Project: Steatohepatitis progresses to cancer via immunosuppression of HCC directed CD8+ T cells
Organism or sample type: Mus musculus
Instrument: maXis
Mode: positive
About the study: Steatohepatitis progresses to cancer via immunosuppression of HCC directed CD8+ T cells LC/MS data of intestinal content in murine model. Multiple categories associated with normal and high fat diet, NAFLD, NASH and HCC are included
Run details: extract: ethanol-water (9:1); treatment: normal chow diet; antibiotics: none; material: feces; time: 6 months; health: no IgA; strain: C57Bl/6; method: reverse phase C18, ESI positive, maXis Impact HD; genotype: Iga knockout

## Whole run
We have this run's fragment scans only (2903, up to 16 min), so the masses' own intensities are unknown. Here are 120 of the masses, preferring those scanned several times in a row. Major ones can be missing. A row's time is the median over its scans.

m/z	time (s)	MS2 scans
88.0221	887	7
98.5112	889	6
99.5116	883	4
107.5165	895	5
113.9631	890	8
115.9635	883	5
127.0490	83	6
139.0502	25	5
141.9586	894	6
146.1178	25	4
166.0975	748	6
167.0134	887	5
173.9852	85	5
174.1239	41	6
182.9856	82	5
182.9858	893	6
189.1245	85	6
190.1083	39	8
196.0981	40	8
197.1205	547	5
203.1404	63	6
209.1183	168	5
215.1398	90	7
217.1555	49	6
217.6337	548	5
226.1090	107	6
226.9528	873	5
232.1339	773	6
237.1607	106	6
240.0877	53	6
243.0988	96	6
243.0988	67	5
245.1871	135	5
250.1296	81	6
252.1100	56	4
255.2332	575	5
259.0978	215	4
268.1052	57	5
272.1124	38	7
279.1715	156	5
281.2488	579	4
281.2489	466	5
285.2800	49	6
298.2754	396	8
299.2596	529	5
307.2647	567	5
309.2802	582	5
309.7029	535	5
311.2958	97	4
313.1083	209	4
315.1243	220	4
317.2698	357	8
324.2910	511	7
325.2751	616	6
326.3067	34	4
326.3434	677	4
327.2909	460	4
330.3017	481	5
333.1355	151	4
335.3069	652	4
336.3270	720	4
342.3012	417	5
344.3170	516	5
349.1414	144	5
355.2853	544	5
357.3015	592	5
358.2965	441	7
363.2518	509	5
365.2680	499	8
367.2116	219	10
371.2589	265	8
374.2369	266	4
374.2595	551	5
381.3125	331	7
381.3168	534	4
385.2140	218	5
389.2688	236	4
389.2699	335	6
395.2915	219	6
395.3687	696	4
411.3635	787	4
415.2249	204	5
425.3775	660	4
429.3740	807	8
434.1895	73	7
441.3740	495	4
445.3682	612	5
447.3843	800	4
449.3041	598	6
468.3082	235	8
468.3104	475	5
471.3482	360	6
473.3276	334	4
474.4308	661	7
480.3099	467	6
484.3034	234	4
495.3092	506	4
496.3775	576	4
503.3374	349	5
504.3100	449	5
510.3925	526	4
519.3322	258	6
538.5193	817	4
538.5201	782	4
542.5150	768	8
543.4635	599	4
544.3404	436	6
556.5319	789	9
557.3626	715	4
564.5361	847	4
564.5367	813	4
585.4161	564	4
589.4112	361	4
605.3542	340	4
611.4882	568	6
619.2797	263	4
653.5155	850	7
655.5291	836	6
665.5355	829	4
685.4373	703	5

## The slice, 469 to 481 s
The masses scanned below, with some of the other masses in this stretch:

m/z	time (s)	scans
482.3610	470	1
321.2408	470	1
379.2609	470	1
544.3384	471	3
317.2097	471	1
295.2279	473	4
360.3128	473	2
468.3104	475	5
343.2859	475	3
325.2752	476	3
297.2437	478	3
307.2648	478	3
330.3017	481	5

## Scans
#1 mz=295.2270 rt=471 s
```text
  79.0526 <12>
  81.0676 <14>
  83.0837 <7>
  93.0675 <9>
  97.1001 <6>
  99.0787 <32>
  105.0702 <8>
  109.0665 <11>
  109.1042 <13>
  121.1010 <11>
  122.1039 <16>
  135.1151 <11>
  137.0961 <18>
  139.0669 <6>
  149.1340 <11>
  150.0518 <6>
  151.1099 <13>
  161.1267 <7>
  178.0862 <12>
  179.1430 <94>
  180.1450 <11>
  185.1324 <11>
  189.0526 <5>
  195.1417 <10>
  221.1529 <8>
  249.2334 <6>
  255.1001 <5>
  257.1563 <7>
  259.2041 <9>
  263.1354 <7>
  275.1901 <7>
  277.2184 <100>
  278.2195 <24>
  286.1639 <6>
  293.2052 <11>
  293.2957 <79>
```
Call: Ion formula C18H31O3+; adduct and structure open. This scan alone may not settle the call. Much of the strong signal is not assigned to this ion.

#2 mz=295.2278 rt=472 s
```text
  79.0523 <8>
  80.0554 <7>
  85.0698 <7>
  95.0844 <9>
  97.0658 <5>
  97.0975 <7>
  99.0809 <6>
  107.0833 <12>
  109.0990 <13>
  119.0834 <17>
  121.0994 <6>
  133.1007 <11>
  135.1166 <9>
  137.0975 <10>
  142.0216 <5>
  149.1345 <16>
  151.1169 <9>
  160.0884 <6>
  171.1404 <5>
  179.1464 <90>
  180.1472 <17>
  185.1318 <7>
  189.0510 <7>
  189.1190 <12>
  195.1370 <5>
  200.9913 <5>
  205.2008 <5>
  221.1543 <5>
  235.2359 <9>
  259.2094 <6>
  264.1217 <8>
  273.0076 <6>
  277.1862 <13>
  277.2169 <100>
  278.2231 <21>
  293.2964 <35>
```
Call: Ion formula C18H31O3+; adduct and structure open. This scan alone may not settle the call. Much of the strong signal is not assigned to this ion.

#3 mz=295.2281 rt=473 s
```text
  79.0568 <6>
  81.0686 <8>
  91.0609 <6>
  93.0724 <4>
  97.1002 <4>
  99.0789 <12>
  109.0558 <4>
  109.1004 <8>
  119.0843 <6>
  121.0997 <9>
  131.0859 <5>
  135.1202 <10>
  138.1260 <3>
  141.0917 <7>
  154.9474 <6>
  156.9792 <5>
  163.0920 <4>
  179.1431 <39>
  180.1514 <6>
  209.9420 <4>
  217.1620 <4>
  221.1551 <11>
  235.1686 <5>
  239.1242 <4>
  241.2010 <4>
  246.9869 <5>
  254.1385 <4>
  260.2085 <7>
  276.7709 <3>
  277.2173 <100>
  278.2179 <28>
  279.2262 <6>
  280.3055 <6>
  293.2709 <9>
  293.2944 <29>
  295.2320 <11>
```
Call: Ion formula C18H31O3+; adduct and structure open.

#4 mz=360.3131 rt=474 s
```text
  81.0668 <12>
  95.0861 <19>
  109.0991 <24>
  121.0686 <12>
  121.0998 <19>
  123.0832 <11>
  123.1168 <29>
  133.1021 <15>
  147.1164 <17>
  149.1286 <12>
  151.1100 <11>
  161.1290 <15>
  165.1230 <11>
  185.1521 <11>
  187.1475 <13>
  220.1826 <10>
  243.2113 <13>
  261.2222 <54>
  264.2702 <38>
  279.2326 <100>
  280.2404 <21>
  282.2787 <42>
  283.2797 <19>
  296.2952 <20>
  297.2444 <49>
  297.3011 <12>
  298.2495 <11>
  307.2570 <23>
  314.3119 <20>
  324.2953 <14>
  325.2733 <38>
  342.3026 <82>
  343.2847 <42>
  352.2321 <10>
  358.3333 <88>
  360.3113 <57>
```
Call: Ion formula probably C20H42NO4+. This scan alone may not settle the call.

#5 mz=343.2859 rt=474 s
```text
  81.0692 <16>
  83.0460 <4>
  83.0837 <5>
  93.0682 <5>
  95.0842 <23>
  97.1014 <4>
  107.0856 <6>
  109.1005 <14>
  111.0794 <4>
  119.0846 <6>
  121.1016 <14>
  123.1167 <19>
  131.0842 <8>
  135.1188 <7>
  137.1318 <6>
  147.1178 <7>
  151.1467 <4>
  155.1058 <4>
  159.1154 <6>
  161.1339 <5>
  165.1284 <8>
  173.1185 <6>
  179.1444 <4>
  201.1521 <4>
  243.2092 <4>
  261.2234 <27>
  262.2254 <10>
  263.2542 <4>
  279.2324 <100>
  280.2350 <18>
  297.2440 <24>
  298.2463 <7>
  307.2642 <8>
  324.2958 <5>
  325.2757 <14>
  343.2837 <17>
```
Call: Ion formula probably C20H39O4+. This scan alone may not settle the call. Confidence 0.80.
Peak assignments:
- 81.0692 = C6H9+
- 107.0856 = C8H11+
- 109.1005 = C8H13+
- 119.0846 = C9H11+
- 121.1016 = C9H13+
- 123.1167 = C9H15+
- 137.1318 = C10H17+
- 279.2324 = C18H31O2+
- 343.2837 = C20H39O4+ (precursor)

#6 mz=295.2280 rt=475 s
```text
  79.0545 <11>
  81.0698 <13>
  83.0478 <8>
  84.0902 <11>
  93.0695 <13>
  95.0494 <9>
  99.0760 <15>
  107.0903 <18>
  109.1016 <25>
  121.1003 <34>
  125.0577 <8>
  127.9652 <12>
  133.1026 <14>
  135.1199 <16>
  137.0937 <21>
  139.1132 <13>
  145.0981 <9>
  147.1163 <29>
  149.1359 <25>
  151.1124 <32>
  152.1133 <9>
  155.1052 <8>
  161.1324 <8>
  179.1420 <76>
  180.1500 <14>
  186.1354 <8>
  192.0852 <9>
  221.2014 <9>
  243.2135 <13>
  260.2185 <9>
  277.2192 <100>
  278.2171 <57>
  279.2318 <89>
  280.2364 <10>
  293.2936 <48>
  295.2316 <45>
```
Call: Ion formula C18H31O3+; adduct and structure open.

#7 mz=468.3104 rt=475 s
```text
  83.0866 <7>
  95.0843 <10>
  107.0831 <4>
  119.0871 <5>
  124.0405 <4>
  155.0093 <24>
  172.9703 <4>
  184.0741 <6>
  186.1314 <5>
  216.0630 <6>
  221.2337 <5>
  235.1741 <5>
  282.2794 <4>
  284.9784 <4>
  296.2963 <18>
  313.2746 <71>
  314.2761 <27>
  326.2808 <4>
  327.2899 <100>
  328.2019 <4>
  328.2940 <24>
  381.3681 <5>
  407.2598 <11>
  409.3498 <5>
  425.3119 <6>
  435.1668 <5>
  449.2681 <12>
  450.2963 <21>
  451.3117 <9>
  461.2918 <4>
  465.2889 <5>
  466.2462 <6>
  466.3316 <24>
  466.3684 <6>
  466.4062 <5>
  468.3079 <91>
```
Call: Ion formula C22H47NO7P+; adduct and structure open. This scan alone may not settle the call. Confidence 0.97.
Peak assignments:
- 155.0093 = C3H8O5P+
- 216.0630 = C5H15NO6P+
- 282.2794 = C18H36NO+
- 313.2746 = C19H37O3+
- 327.2899 = C20H39O3+
- 450.2963 = C22H45NO6P+
- 468.3079 = C22H47NO7P+ (precursor)

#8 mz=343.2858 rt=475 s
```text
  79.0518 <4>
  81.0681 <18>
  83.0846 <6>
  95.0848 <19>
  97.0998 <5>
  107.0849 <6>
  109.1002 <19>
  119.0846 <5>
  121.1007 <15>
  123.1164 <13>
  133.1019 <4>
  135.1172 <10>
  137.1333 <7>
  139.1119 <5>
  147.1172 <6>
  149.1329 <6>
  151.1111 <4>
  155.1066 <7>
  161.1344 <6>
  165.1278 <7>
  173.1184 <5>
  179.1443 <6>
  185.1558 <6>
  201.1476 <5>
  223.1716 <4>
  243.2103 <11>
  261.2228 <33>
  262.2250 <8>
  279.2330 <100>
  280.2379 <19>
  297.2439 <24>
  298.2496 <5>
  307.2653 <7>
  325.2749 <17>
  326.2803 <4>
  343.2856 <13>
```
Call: Ion formula probably C20H39O4+. This scan alone may not settle the call.

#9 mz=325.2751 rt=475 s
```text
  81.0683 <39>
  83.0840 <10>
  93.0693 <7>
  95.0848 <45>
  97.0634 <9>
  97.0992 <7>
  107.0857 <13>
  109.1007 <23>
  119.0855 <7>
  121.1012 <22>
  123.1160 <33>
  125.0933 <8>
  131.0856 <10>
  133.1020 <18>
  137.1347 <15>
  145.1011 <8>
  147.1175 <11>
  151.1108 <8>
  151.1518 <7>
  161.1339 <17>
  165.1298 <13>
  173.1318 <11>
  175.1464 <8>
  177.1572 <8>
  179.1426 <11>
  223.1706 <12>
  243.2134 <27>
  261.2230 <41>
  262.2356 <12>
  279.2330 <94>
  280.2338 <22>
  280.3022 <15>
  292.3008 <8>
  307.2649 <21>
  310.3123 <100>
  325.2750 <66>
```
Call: Ion formula C20H37O3+; adduct and structure open. This scan alone may not settle the call.

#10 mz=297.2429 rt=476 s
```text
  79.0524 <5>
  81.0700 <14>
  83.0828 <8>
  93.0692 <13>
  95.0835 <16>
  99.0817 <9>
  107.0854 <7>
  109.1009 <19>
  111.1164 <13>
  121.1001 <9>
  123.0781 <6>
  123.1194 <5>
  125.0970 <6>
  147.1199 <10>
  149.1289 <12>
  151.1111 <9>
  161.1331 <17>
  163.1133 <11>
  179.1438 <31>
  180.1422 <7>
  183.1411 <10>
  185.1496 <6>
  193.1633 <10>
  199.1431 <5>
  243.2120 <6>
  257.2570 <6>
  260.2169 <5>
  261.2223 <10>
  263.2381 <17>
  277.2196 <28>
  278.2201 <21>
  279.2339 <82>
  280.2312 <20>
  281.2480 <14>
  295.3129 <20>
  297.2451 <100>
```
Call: Fragments with one fitting formula: 111.1164 C8H15+, 109.1009 C8H13+, 107.0854 C8H11+, 93.0692 C7H9+, 81.0700 C6H9+.

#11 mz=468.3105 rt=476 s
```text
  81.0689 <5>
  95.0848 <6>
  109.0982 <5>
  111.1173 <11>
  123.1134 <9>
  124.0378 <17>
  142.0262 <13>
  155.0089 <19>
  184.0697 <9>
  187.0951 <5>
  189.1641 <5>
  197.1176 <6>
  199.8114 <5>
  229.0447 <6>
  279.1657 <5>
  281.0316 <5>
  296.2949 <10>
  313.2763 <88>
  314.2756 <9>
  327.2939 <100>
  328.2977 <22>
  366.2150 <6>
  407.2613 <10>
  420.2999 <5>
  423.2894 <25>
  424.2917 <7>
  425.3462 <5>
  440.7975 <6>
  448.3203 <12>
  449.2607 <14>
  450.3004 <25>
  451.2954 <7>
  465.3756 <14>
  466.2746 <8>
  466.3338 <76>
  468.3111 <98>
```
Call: Fragments with one fitting formula: 111.1173 C8H15+, 95.0848 C7H11+.

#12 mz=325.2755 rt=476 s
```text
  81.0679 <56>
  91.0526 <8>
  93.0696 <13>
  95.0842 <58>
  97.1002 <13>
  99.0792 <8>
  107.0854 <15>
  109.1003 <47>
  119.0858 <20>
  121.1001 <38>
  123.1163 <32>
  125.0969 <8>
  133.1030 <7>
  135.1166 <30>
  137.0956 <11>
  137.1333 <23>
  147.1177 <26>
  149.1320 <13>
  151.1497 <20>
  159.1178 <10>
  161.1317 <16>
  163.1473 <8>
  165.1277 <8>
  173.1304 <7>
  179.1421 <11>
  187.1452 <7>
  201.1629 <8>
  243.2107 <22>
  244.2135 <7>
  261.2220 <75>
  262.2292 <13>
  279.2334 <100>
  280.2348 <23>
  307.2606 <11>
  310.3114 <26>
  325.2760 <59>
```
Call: Fragments with one fitting formula: 165.1277 C11H17O+, 135.1166 C10H15+, 123.1163 C9H15+, 119.0858 C9H11+, 109.1003 C8H13+, 107.0854 C8H11+, 93.0696 C7H9+.

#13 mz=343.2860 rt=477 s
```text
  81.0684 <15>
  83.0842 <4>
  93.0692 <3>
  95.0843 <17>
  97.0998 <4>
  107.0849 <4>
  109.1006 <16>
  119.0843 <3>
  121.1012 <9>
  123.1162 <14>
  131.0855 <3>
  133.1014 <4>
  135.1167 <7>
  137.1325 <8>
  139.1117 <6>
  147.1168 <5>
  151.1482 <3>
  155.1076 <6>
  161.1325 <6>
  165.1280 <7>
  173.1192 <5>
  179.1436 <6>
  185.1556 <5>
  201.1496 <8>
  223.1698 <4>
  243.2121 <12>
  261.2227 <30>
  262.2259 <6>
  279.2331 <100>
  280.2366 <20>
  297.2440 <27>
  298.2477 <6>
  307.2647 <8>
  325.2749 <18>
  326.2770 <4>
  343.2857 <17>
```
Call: Ion formula probably C20H39O4+. This scan alone may not settle the call.

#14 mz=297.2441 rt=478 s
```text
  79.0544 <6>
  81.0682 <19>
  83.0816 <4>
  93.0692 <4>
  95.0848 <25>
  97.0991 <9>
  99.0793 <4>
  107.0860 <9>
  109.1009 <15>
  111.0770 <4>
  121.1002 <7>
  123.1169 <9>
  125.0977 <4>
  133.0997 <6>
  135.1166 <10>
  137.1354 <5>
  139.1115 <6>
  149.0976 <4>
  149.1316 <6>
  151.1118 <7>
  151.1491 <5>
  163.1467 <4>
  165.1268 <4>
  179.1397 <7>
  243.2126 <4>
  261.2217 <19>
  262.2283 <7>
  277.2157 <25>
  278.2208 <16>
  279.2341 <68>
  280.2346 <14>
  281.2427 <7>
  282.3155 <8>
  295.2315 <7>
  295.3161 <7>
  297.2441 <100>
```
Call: Precursor loses 2 H2O to 261.2217. Fragments with one fitting formula: 151.1118 C10H15O+, 139.1115 C9H15O+, 135.1166 C10H15+, 123.1169 C9H15+, 109.1009 C8H13+, 107.0860 C8H11+, 95.0848 C7H11+, 93.0692 C7H9+, 79.0544 C6H7+.

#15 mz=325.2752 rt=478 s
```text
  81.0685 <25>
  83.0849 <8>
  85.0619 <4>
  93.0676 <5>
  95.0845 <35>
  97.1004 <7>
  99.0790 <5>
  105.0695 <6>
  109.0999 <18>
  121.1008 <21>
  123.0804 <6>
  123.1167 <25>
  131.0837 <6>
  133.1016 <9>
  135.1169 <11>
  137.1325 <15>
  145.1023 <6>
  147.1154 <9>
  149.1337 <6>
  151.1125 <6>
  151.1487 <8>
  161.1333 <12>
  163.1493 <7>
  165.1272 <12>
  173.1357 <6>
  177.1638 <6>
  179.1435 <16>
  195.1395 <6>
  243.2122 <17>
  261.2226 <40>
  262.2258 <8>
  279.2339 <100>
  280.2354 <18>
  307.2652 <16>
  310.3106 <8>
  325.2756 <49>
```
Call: Ion formula C20H37O3+; adduct and structure open. This scan alone may not settle the call.

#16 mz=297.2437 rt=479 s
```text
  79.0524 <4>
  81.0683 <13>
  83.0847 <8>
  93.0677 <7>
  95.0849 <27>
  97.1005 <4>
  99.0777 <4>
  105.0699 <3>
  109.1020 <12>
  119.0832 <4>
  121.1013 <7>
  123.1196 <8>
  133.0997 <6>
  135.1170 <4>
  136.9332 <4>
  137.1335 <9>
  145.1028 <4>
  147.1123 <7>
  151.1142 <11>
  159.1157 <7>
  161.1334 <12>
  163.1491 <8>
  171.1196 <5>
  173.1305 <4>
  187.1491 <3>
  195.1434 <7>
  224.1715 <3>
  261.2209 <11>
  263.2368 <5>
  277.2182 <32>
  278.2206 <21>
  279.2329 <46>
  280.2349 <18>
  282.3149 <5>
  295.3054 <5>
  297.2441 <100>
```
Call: Precursor loses H2O to 279.2329, 2 H2O to 261.2209. Fragments with one fitting formula: 135.1170 C10H15+, 121.1013 C9H13+, 97.1005 C7H13+, 95.0849 C7H11+.

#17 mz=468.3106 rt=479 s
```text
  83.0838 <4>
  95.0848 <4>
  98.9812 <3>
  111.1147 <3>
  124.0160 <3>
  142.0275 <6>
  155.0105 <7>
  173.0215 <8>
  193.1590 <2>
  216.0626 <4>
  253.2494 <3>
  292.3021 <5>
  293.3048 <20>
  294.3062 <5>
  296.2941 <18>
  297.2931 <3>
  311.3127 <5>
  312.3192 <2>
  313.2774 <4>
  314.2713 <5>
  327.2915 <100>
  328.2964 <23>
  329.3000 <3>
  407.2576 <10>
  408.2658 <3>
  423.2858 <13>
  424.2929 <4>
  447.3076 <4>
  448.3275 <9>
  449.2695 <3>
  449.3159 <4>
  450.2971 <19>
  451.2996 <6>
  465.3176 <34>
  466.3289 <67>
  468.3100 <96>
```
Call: Ion formula C22H47NO7P+; adduct and structure open. This scan alone may not settle the call.

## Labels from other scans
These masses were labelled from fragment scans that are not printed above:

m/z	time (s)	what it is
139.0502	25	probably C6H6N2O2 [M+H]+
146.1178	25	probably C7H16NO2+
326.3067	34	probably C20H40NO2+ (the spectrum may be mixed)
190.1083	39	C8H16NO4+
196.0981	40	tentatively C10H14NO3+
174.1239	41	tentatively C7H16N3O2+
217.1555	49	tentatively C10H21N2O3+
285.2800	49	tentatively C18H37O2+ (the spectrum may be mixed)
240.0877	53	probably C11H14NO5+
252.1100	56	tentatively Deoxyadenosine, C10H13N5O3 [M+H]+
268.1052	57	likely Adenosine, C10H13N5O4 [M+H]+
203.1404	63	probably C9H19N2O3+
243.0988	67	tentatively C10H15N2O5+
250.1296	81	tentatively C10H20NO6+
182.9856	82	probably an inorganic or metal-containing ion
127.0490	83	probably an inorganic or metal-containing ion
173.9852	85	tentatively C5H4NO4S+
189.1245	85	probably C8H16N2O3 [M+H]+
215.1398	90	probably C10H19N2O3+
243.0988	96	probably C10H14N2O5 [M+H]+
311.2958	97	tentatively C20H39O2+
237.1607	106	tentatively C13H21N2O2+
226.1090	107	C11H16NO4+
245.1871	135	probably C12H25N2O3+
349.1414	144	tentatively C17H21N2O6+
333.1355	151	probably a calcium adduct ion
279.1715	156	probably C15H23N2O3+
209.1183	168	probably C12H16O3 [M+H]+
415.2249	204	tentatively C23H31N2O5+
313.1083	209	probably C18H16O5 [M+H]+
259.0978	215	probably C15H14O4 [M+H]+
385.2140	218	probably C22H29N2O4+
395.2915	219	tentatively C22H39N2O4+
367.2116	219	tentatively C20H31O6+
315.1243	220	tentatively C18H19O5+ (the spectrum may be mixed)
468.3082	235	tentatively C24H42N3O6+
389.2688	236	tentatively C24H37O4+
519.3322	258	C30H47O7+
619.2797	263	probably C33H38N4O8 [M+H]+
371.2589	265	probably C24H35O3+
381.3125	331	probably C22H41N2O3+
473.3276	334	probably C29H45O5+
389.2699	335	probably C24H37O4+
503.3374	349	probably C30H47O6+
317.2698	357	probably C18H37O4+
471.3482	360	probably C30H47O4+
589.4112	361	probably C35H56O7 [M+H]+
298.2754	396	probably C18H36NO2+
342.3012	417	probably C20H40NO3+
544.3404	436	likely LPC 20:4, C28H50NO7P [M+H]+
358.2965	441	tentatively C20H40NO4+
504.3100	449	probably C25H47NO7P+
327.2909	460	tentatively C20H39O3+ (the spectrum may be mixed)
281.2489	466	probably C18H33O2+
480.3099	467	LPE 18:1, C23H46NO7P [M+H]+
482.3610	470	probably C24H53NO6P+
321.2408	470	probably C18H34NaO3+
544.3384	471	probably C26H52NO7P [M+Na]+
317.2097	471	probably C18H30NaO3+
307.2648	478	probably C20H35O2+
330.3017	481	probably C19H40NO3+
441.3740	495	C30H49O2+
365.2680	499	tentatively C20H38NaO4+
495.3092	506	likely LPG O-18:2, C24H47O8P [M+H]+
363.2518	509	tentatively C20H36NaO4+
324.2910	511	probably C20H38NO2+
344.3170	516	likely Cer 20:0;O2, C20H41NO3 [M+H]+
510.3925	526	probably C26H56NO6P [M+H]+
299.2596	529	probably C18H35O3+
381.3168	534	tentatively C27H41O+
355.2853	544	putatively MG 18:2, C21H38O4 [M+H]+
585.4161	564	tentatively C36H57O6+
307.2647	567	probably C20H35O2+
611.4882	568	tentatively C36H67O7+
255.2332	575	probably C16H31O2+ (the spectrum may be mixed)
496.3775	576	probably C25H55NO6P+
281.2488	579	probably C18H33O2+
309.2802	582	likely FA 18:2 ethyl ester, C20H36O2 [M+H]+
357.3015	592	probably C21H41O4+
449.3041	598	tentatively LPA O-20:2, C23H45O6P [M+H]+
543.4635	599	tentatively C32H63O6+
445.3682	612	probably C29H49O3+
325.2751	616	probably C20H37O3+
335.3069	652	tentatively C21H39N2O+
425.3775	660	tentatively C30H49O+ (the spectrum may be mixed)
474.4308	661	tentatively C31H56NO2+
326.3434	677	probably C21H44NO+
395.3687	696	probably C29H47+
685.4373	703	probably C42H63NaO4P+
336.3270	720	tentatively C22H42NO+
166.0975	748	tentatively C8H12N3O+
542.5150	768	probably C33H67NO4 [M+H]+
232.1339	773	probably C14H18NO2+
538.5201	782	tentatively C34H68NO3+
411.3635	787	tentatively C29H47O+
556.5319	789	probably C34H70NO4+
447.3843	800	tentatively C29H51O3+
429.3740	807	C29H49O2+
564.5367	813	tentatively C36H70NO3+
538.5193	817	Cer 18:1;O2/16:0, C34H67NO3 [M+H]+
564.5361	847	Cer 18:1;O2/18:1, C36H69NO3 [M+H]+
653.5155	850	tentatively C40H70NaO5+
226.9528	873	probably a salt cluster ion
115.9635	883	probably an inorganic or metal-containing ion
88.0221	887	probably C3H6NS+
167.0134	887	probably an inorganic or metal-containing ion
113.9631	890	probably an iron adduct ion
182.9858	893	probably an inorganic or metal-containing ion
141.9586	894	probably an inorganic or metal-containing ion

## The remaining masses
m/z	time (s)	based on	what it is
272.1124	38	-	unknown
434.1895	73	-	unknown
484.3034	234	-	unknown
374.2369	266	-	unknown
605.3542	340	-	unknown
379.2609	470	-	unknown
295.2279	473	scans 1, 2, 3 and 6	probably C18H31O3+ (the spectrum may be mixed)
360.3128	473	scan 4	tentatively C20H42NO4+
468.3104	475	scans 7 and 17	probably C22H47NO7P+
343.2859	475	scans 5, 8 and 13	tentatively C20H39O4+
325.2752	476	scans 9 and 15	probably C20H37O3+
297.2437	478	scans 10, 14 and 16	unknown
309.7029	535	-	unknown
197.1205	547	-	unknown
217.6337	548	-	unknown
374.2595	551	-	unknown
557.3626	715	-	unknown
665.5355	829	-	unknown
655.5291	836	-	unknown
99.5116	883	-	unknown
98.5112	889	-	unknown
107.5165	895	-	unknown